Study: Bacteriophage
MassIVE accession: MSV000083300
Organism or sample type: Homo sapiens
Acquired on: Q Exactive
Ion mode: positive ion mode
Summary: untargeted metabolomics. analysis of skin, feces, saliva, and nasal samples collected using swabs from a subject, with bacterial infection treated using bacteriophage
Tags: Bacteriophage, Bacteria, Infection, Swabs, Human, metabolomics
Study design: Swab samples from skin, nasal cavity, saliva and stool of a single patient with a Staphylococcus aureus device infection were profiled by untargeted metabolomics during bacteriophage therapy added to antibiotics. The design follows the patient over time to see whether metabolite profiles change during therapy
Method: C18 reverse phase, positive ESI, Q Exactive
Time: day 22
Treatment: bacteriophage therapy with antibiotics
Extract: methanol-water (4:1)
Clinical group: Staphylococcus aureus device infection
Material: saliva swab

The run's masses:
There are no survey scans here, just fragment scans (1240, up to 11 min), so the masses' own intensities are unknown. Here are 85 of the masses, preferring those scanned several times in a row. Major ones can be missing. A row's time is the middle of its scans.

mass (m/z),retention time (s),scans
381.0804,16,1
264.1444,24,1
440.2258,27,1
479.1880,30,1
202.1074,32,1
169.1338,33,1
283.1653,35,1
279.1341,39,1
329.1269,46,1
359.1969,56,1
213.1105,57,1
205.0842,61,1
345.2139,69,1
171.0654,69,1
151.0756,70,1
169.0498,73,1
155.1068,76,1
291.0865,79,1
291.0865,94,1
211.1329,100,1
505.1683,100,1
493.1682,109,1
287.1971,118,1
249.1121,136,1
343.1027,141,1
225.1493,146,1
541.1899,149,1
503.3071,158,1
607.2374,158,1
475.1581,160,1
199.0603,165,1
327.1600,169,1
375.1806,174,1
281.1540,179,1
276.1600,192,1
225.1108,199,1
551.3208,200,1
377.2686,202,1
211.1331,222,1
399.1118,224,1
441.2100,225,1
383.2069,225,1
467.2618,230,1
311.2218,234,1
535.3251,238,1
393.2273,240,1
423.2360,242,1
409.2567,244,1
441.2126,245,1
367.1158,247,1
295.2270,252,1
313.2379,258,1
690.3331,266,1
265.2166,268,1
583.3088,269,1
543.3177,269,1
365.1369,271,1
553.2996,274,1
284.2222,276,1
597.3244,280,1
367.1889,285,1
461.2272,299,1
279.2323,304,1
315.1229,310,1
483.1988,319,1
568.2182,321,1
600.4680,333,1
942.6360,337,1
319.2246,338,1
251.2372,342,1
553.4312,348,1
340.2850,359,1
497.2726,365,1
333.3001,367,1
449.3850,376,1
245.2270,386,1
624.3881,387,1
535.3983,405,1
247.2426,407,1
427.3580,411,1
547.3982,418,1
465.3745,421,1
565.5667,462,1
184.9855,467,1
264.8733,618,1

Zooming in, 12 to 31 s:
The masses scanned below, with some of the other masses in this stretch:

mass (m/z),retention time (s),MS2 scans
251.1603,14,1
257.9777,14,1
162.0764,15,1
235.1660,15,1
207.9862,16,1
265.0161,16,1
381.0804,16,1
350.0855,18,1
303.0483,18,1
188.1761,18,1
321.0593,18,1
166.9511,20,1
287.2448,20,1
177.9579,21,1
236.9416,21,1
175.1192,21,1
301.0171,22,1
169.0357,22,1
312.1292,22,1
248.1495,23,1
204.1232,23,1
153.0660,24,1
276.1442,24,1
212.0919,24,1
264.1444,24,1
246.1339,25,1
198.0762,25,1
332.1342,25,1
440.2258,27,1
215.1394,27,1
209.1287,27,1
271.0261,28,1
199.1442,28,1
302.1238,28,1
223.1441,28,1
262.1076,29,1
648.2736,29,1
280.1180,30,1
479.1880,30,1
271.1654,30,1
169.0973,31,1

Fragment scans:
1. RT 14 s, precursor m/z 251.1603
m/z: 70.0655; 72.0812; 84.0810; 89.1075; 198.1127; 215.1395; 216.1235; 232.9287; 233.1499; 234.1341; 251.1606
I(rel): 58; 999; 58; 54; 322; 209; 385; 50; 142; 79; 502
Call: Likely formula C10H22N2O5 ([M+H]+, ion C10H23N2O5+). Likely class: Organooxygen compounds.
Ranked candidates for C10H22N2O5 [M+H]+: NCCCCNCC(=O)C(O)C(O)C(O)CO (in silico) 0.05; NCCCCNC1C(O)OC(CO)C(O)C1O (in silico) 0.04; NCCCCNCC1(O)OC(CO)C(O)C1O (in silico) 0.04; NCCCCNC(C=O)C(O)C(O)C(O)CO (in silico) 0.03; something else 0.84
Assigned peaks: 251.1606 = C10H23N2O5+ precursor; 234.1341 = C10H20NO5+ (NH3 lost); 233.1499 = C10H21N2O4+ (H2O lost); 216.1235 = C10H18NO4+ (H2O + NH3 lost); 215.1395 = C10H19N2O3+ (2 H2O lost); 198.1127 = C10H16NO3+ (2 H2O + NH3 lost); 89.1075 = C4H13N2+; 84.0810 = C5H10N+; 72.0812 = C4H10N+; 70.0655 = C4H8N+

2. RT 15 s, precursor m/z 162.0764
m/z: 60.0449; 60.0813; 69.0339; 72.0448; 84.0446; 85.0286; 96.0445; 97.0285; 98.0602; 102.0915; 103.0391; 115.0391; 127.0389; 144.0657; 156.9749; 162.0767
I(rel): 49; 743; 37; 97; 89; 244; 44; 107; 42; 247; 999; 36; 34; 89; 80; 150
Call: The ion is C6H12NO4+.
Assigned peaks: 162.0767 = C6H12NO4+ precursor; 144.0657 = C6H10NO3+ (H2O lost); 103.0391 = C4H7O3+ (C2H5NO lost); 98.0602 = C5H8NO+ (CH2O2 + H2O lost); 97.0285 = C5H5O2+; 96.0445 = C5H6NO+; 85.0286 = C4H5O2+ (C2H7NO2 lost); 84.0446 = C4H6NO+ (C2H6O3 lost); 72.0448 = C3H6NO+ (C3H6O3 lost); 60.0813 = C3H10N+; 60.0449 = C2H6NO+

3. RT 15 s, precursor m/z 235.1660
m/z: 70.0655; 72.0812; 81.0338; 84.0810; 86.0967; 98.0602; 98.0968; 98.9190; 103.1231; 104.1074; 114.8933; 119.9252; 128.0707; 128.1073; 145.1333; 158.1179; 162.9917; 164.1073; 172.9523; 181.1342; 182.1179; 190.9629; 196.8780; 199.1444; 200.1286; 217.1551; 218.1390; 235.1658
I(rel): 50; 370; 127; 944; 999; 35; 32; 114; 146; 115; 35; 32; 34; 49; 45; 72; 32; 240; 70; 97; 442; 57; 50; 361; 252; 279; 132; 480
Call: Likely formula C10H22N2O4 ([M+H]+, ion C10H23N2O4+). Likely class: Organooxygen compounds.
Ranked candidates for C10H22N2O4 [M+H]+: 1-(5-aminopentylamino)-3,4,5-trihydroxypentan-2-one, NCCCCCNCC(=O)C(O)C(O)CO 0.39; NCCCCCNCC1OC(O)C(O)C1O (in silico) 0.03; something else 0.58
Assigned peaks: 235.1658 = C10H23N2O4+ precursor; 218.1390 = C10H20NO4+ (NH3 lost); 217.1551 = C10H21N2O3+ (H2O lost); 200.1286 = C10H18NO3+ (H2O + NH3 lost); 199.1444 = C10H19N2O2+ (2 H2O lost); 182.1179 = C10H16NO2+ (2 H2O + NH3 lost); 181.1342 = C10H17N2O+ (3 H2O lost); 164.1073 = C10H14NO+; 158.1179 = C8H16NO2+ (C2H7NO2 lost); 145.1333 = C7H17N2O+ (C3H6O3 lost); 128.1073 = C7H14NO+; 104.1074 = C5H14NO+; 103.1231 = C5H15N2+; 86.0967 = C5H12N+; 84.0810 = C5H10N+; 81.0338 = C5H5O+; 72.0812 = C4H10N+; 70.0655 = C4H8N+

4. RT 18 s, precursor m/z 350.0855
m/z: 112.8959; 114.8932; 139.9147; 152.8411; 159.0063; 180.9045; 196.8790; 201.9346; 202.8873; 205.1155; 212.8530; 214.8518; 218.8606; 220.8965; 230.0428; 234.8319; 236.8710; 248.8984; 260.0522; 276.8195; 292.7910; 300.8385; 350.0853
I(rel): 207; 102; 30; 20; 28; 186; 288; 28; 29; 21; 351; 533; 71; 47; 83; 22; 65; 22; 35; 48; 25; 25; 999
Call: The ion is C11H21KNO9+. This ion alone may not settle the call. Much of the strong signal is not assigned to this ion.

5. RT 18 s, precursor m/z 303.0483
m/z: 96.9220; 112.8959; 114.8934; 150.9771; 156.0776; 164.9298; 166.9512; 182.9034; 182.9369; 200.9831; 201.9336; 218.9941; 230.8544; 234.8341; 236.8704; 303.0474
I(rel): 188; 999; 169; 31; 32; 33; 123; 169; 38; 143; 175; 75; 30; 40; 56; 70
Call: Reads as inorganic or metal-containing ion.

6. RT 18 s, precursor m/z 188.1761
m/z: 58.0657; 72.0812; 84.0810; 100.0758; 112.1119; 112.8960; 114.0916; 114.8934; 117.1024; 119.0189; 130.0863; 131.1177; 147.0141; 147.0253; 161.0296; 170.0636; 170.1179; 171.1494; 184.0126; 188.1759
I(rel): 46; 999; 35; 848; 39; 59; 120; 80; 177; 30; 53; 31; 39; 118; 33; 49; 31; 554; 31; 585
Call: Neutral formula C9H21N3O ([M+H]+); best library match N1-Acetylspermidine, SMILES CC(=O)NCCCNCCCCN. (Organic acids and derivatives > Carboximidic acids and derivatives).
Assigned peaks: 188.1759 = C9H22N3O+ precursor; 171.1494 = C9H19N2O+ (NH3 lost); 131.1177 = C6H15N2O+ from *CNCCCNC(C)=O; 117.1024 = C5H13N2O+ from *NCCCNC(C)=O; 114.0916 = C6H12NO+ (C3H10N2 lost); 112.1119 = C7H14N+ (C2H8N2O lost); 100.0758 = C5H10NO+ from *CCCNC(C)=O; 84.0810 = C5H10N+; 72.0812 = C4H10N+ from *CCCCN; 58.0657 = C3H8N+

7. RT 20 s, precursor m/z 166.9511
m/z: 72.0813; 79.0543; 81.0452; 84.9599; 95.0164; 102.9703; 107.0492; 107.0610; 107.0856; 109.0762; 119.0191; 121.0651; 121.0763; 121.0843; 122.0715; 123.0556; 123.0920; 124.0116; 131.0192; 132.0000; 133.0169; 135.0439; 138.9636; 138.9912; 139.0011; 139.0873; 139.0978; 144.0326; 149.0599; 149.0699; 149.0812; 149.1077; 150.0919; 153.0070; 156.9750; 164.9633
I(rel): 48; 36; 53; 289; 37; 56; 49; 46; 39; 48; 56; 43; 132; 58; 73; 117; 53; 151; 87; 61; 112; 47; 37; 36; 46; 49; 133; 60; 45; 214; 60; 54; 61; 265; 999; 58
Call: Formula: undetermined. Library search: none.

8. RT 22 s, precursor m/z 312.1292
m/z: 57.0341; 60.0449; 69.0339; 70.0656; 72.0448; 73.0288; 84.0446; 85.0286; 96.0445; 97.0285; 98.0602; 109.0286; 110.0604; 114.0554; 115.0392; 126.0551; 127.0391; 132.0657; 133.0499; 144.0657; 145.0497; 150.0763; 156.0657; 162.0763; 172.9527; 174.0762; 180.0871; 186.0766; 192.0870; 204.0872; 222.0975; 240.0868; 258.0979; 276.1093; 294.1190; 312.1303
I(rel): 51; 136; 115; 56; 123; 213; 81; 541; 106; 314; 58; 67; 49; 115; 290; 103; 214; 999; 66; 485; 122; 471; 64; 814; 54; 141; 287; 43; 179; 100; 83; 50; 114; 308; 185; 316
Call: Likely formula C11H21NO9 ([M+H]+, ion C11H22NO9+). Likely class: Organooxygen compounds.
Ranked candidates for C11H21NO9 [M+H]+: OCC1OC(O)C(NC2OCC(O)C(O)C2O)C(O)C1O (in silico) 0.06; OCC1OC(NC2OCC(O)C(O)C2O)C(O)C(O)C1O (in silico) 0.04; something else 0.90
Assigned peaks: 312.1303 = C11H22NO9+ precursor; 294.1190 = C11H20NO8+ (H2O lost); 276.1093 = C11H18NO7+ (2 H2O lost); 258.0979 = C11H16NO6+ (3 H2O lost); 240.0868 = C11H14NO5+; 222.0975 = C8H16NO6+ (C3H6O3 lost); 204.0872 = C8H14NO5+; 192.0870 = C7H14NO5+; 186.0766 = C8H12NO4+; 180.0871 = C6H14NO5+; 174.0762 = C7H12NO4+; 162.0763 = C6H12NO4+; 156.0657 = C7H10NO3+; 150.0763 = C5H12NO4+; 145.0497 = C6H9O4+; 144.0657 = C6H10NO3+; 133.0499 = C5H9O4+; 132.0657 = C5H10NO3+; 127.0391 = C6H7O3+; 126.0551 = C6H8NO2+; 115.0392 = C5H7O3+; 114.0554 = C5H8NO2+; 110.0604 = C6H8NO+; 109.0286 = C6H5O2+; 98.0602 = C5H8NO+; 97.0285 = C5H5O2+; 96.0445 = C5H6NO+; 85.0286 = C4H5O2+; 84.0446 = C4H6NO+; 73.0288 = C3H5O2+; 72.0448 = C3H6NO+; 70.0656 = C4H8N+; 69.0339 = C4H5O+; 60.0449 = C2H6NO+; 57.0341 = C3H5O+

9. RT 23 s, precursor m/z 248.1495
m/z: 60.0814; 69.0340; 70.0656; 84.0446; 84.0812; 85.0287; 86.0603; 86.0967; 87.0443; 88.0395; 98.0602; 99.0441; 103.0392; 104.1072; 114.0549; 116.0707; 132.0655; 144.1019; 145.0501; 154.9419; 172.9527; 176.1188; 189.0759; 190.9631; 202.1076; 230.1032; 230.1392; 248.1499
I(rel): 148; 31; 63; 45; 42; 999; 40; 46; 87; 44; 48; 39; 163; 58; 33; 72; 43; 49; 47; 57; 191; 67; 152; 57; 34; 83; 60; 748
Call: Lipid: CAR 4:0;O (C11H21NO5, [M+H]+). Only the carbons, unsaturation and extra oxygens of the chain are known.
Assigned peaks: 248.1499 = C11H22NO5+ precursor; 230.1392 = C11H20NO4+ (H2O lost); 189.0759 = C8H13O5+ (C3H9N lost); 145.0501 = C6H9O4+; 144.1019 = C7H14NO2+; 132.0655 = C5H10NO3+; 116.0707 = C5H10NO2+; 104.1072 = C5H14NO+; 103.0392 = C4H7O3+; 98.0602 = C5H8NO+; 88.0395 = C3H6NO2+; 87.0443 = C4H7O2+; 86.0967 = C5H12N+; 85.0287 = C4H5O2+; 84.0812 = C5H10N+; 84.0446 = C4H6NO+; 70.0656 = C4H8N+; 60.0814 = C3H10N+

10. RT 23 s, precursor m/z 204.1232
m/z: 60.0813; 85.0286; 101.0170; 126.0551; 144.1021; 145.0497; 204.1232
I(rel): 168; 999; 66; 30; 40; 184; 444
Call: The ion is C9H18NO4+. Likely class: Carboxylic acids and derivatives.
Assigned peaks: 204.1232 = C9H18NO4+ precursor; 145.0497 = C6H9O4+ (C3H9N lost); 144.1021 = C7H14NO2+ (C2H4O2 lost); 85.0286 = C4H5O2+; 60.0813 = C3H10N+

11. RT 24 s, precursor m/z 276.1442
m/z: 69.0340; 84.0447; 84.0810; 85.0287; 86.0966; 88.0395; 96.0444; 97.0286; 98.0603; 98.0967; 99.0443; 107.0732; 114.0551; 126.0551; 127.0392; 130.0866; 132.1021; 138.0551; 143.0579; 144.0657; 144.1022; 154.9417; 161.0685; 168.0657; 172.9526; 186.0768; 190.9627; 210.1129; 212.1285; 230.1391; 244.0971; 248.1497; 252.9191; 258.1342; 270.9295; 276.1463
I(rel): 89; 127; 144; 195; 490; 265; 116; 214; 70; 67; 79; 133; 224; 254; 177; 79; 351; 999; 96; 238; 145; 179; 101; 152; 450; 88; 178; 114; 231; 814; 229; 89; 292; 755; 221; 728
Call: The ion is C12H22NO6+.
Ranked candidates for C12H23NO7 [M+H-H2O]+: CC(C)CC(NC(C=O)C(O)C(O)C(O)CO)C(=O)O 0.24; CC(C)CC(NCC(=O)C(O)C(O)C(O)CO)C(=O)O 0.06; something else 0.70
Assigned peaks: 276.1463 = C12H22NO6+ precursor; 258.1342 = C12H20NO5+ (H2O lost); 248.1497 = C11H22NO5+ (CO lost); 230.1391 = C11H20NO4+ (CH2O2 lost); 212.1285 = C11H18NO3+ (CH2O2 + H2O lost); 210.1129 = C11H16NO3+; 186.0768 = C8H12NO4+ (C4H10O2 lost); 144.1022 = C7H14NO2+; 144.0657 = C6H10NO3+; 138.0551 = C7H8NO2+; 132.1021 = C6H14NO2+; 130.0866 = C6H12NO2+; 127.0392 = C6H7O3+; 126.0551 = C6H8NO2+; 114.0551 = C5H8NO2+; 107.0732 = C7H9N+•; 99.0443 = C5H7O2+; 98.0967 = C6H12N+; 98.0603 = C5H8NO+; 97.0286 = C5H5O2+; 96.0444 = C5H6NO+; 88.0395 = C3H6NO2+; 86.0966 = C5H12N+; 85.0287 = C4H5O2+; 84.0810 = C5H10N+; 84.0447 = C4H6NO+; 69.0340 = C4H5O+

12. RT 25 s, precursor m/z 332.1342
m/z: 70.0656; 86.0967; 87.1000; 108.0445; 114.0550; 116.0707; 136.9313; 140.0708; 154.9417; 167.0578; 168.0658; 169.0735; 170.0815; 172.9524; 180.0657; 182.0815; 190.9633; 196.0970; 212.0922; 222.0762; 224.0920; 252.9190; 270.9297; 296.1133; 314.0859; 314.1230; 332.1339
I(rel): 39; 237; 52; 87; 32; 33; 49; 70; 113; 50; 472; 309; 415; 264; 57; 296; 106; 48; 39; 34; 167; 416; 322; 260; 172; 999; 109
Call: Likely formula C14H21NO8 ([M+H]+, ion C14H22NO8+).
Assigned peaks: 332.1339 = C14H22NO8+ precursor; 314.1230 = C14H20NO7+ (H2O lost); 296.1133 = C14H18NO6+ (2 H2O lost); 224.0920 = C11H14NO4+; 196.0970 = C10H14NO3+; 182.0815 = C9H12NO3+; 180.0657 = C9H10NO3+; 170.0815 = C8H12NO3+; 169.0735 = C8H11NO3+•; 168.0658 = C8H10NO3+; 140.0708 = C7H10NO2+; 108.0445 = C6H6NO+; 86.0967 = C5H12N+

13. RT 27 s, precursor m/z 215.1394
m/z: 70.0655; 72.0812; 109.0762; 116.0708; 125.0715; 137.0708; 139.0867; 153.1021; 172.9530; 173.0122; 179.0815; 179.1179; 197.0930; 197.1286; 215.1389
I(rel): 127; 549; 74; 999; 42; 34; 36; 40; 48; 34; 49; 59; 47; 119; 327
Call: Likely formula C10H18N2O3 ([M+H]+, ion C10H19N2O3+). Likely class: Carboxylic acids and derivatives.
Assigned peaks: 215.1389 = C10H19N2O3+ precursor; 197.1286 = C10H17N2O2+ (H2O lost); 179.1179 = C10H15N2O+ (2 H2O lost); 125.0715 = C6H9N2O+ (C4H10O2 lost); 116.0708 = C5H10NO2+ (C5H9NO lost); 109.0762 = C6H9N2+; 72.0812 = C4H10N+; 70.0655 = C4H8N+

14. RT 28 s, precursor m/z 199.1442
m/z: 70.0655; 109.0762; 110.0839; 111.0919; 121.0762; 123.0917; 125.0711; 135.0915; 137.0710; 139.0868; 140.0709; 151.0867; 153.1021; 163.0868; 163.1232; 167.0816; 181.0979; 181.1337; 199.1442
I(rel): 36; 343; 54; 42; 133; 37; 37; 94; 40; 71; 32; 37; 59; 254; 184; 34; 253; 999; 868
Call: The ion is C10H19N2O2+.
Assigned peaks: 199.1442 = C10H19N2O2+ precursor; 181.1337 = C10H17N2O+ (H2O lost); 163.1232 = C10H15N2+ (2 H2O lost); 153.1021 = C8H13N2O+ (C2H6O lost); 139.0868 = C7H11N2O+ (C3H8O lost); 137.0710 = C7H9N2O+; 135.0915 = C8H11N2+; 121.0762 = C7H9N2+; 111.0919 = C6H11N2+ (C4H8O2 lost); 109.0762 = C6H9N2+ (C4H10O2 lost)

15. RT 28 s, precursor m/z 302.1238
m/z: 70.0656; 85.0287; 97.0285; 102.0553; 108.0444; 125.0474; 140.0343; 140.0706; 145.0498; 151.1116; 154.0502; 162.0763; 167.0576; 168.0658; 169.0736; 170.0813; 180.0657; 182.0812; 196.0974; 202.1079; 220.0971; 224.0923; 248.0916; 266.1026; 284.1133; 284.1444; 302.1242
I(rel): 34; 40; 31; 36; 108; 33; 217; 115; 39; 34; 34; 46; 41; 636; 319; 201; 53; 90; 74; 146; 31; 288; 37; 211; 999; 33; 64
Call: Likely formula C13H19NO7 ([M+H]+, ion C13H20NO7+).
Assigned peaks: 302.1242 = C13H20NO7+ precursor; 284.1133 = C13H18NO6+ (H2O lost); 266.1026 = C13H16NO5+ (2 H2O lost); 224.0923 = C11H14NO4+ (C2H6O3 lost); 202.1079 = C9H16NO4+; 196.0974 = C10H14NO3+; 182.0812 = C9H12NO3+; 180.0657 = C9H10NO3+; 170.0813 = C8H12NO3+; 169.0736 = C8H11NO3+•; 168.0658 = C8H10NO3+; 162.0763 = C6H12NO4+; 140.0706 = C7H10NO2+; 140.0343 = C6H6NO3+; 108.0444 = C6H6NO+; 85.0287 = C4H5O2+

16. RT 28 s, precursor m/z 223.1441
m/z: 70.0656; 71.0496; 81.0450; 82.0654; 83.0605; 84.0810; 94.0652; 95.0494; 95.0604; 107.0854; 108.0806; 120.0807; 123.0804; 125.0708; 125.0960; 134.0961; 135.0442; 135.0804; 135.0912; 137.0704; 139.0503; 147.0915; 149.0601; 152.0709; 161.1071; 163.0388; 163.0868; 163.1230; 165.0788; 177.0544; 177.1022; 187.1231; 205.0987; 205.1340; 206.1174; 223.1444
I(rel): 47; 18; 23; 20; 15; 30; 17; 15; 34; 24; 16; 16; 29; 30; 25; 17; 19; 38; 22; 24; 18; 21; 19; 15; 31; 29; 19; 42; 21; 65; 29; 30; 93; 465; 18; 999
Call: The ion is C12H19N2O2+.
Assigned peaks: 223.1444 = C12H19N2O2+ precursor; 205.1340 = C12H17N2O+ (H2O lost); 187.1231 = C12H15N2+ (2 H2O lost); 177.1022 = C10H13N2O+ (C2H6O lost); 163.1230 = C10H15N2+ (C2H4O2 lost); 163.0868 = C9H11N2O+ (C3H8O lost); 161.1071 = C10H13N2+ (C2H6O2 lost); 149.0601 = C9H9O2+ (C3H10N2 lost); 147.0915 = C9H11N2+ (C3H8O2 lost); 137.0704 = C7H9N2O+ (C5H10O lost); 135.0912 = C8H11N2+ (C4H8O2 lost); 135.0804 = C9H11O+ (C3H8N2O lost); 135.0442 = C8H7O2+ (C4H12N2 lost); 125.0960 = C8H13O+ (C4H6N2O lost); 125.0708 = C6H9N2O+ (C6H10O lost); 123.0804 = C8H11O+; 107.0854 = C8H11+; 95.0604 = C5H7N2+; 84.0810 = C5H10N+; 82.0654 = C5H8N+; 81.0450 = C4H5N2+; 70.0656 = C4H8N+

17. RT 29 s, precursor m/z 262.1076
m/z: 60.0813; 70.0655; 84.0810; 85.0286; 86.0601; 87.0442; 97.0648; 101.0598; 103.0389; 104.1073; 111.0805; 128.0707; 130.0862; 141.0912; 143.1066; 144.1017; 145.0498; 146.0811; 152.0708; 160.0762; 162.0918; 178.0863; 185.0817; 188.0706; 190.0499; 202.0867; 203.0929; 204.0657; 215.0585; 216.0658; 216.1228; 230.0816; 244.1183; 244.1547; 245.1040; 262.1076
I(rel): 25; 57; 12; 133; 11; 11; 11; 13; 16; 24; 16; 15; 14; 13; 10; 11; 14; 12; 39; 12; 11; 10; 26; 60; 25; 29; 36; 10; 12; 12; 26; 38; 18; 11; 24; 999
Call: The ion is C14H16NO4+.
Assigned peaks: 262.1076 = C14H16NO4+ precursor; 230.0816 = C13H12NO3+ (CH4O lost); 216.0658 = C12H10NO3+ (C2H6O lost); 204.0657 = C11H10NO3+ (C3H6O lost); 202.0867 = C12H12NO2+ (C2H4O2 lost); 190.0499 = C10H8NO3+ (C4H8O lost); 188.0706 = C11H10NO2+ (C3H6O2 lost); 185.0817 = C9H13O4+ (C5H3N lost); 178.0863 = C10H12NO2+ (C4H4O2 lost); 162.0918 = C10H12NO+; 160.0762 = C10H10NO+; 152.0708 = C8H10NO2+; 146.0811 = C6H12NO3+; 145.0498 = C6H9O4+; 141.0912 = C8H13O2+; 130.0862 = C6H12NO2+; 128.0707 = C6H10NO2+; 111.0805 = C7H11O+; 103.0389 = C4H7O3+; 101.0598 = C5H9O2+; 97.0648 = C6H9O+; 87.0442 = C4H7O2+; 86.0601 = C4H8NO+; 85.0286 = C4H5O2+; 84.0810 = C5H10N+; 70.0655 = C4H8N+; 60.0813 = C3H10N+

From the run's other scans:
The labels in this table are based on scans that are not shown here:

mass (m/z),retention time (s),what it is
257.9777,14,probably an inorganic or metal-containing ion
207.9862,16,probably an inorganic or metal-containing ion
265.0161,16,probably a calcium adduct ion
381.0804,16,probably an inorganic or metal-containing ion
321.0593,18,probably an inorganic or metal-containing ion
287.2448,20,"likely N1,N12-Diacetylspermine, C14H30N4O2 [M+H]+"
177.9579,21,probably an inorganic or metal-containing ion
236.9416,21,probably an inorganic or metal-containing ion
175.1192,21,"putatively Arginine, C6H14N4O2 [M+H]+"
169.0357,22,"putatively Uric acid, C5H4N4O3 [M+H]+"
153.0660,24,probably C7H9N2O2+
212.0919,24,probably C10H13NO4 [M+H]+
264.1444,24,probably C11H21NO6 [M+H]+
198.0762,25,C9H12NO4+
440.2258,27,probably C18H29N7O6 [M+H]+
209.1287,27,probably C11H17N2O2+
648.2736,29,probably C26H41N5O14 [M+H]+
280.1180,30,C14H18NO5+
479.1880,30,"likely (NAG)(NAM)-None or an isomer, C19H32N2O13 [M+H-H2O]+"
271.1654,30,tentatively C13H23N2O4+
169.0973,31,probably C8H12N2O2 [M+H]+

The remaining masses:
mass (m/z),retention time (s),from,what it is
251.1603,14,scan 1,probably C10H22N2O5 [M+H]+
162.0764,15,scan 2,C6H12NO4+
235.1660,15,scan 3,probably C10H22N2O4 [M+H]+
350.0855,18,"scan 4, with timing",probably [M+K]+ of the molecule that gives 312.1292 (C11H21NO9)
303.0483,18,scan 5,probably an inorganic or metal-containing ion
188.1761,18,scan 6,"putatively N1-Acetylspermidine, C9H21N3O [M+H]+"
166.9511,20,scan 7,unlabelled
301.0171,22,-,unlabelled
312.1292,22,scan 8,probably C11H21NO9 [M+H]+
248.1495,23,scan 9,"CAR 4:0;O, C11H21NO5 [M+H]+"
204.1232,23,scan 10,C9H18NO4+
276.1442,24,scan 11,C12H22NO6+
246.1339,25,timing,probably [M+H-H2O]+ of the molecule that gives 264.1444 (C11H21NO6)
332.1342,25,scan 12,probably C14H21NO8 [M+H]+
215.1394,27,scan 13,probably C10H18N2O3 [M+H]+
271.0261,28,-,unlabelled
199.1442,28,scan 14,C10H19N2O2+
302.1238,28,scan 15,probably C13H19NO7 [M+H]+
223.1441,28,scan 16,C12H19N2O2+
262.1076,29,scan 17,C14H16NO4+

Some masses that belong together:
- At 22 s, 2 masses probably come from one molecule, C11H21NO9: 312.1292 [M+H]+ and 350.0855 [M+K]+.
- At 24 s, 2 masses probably come from one molecule, C11H21NO6: 264.1444 [M+H]+ and 246.1339 [M+H-H2O]+.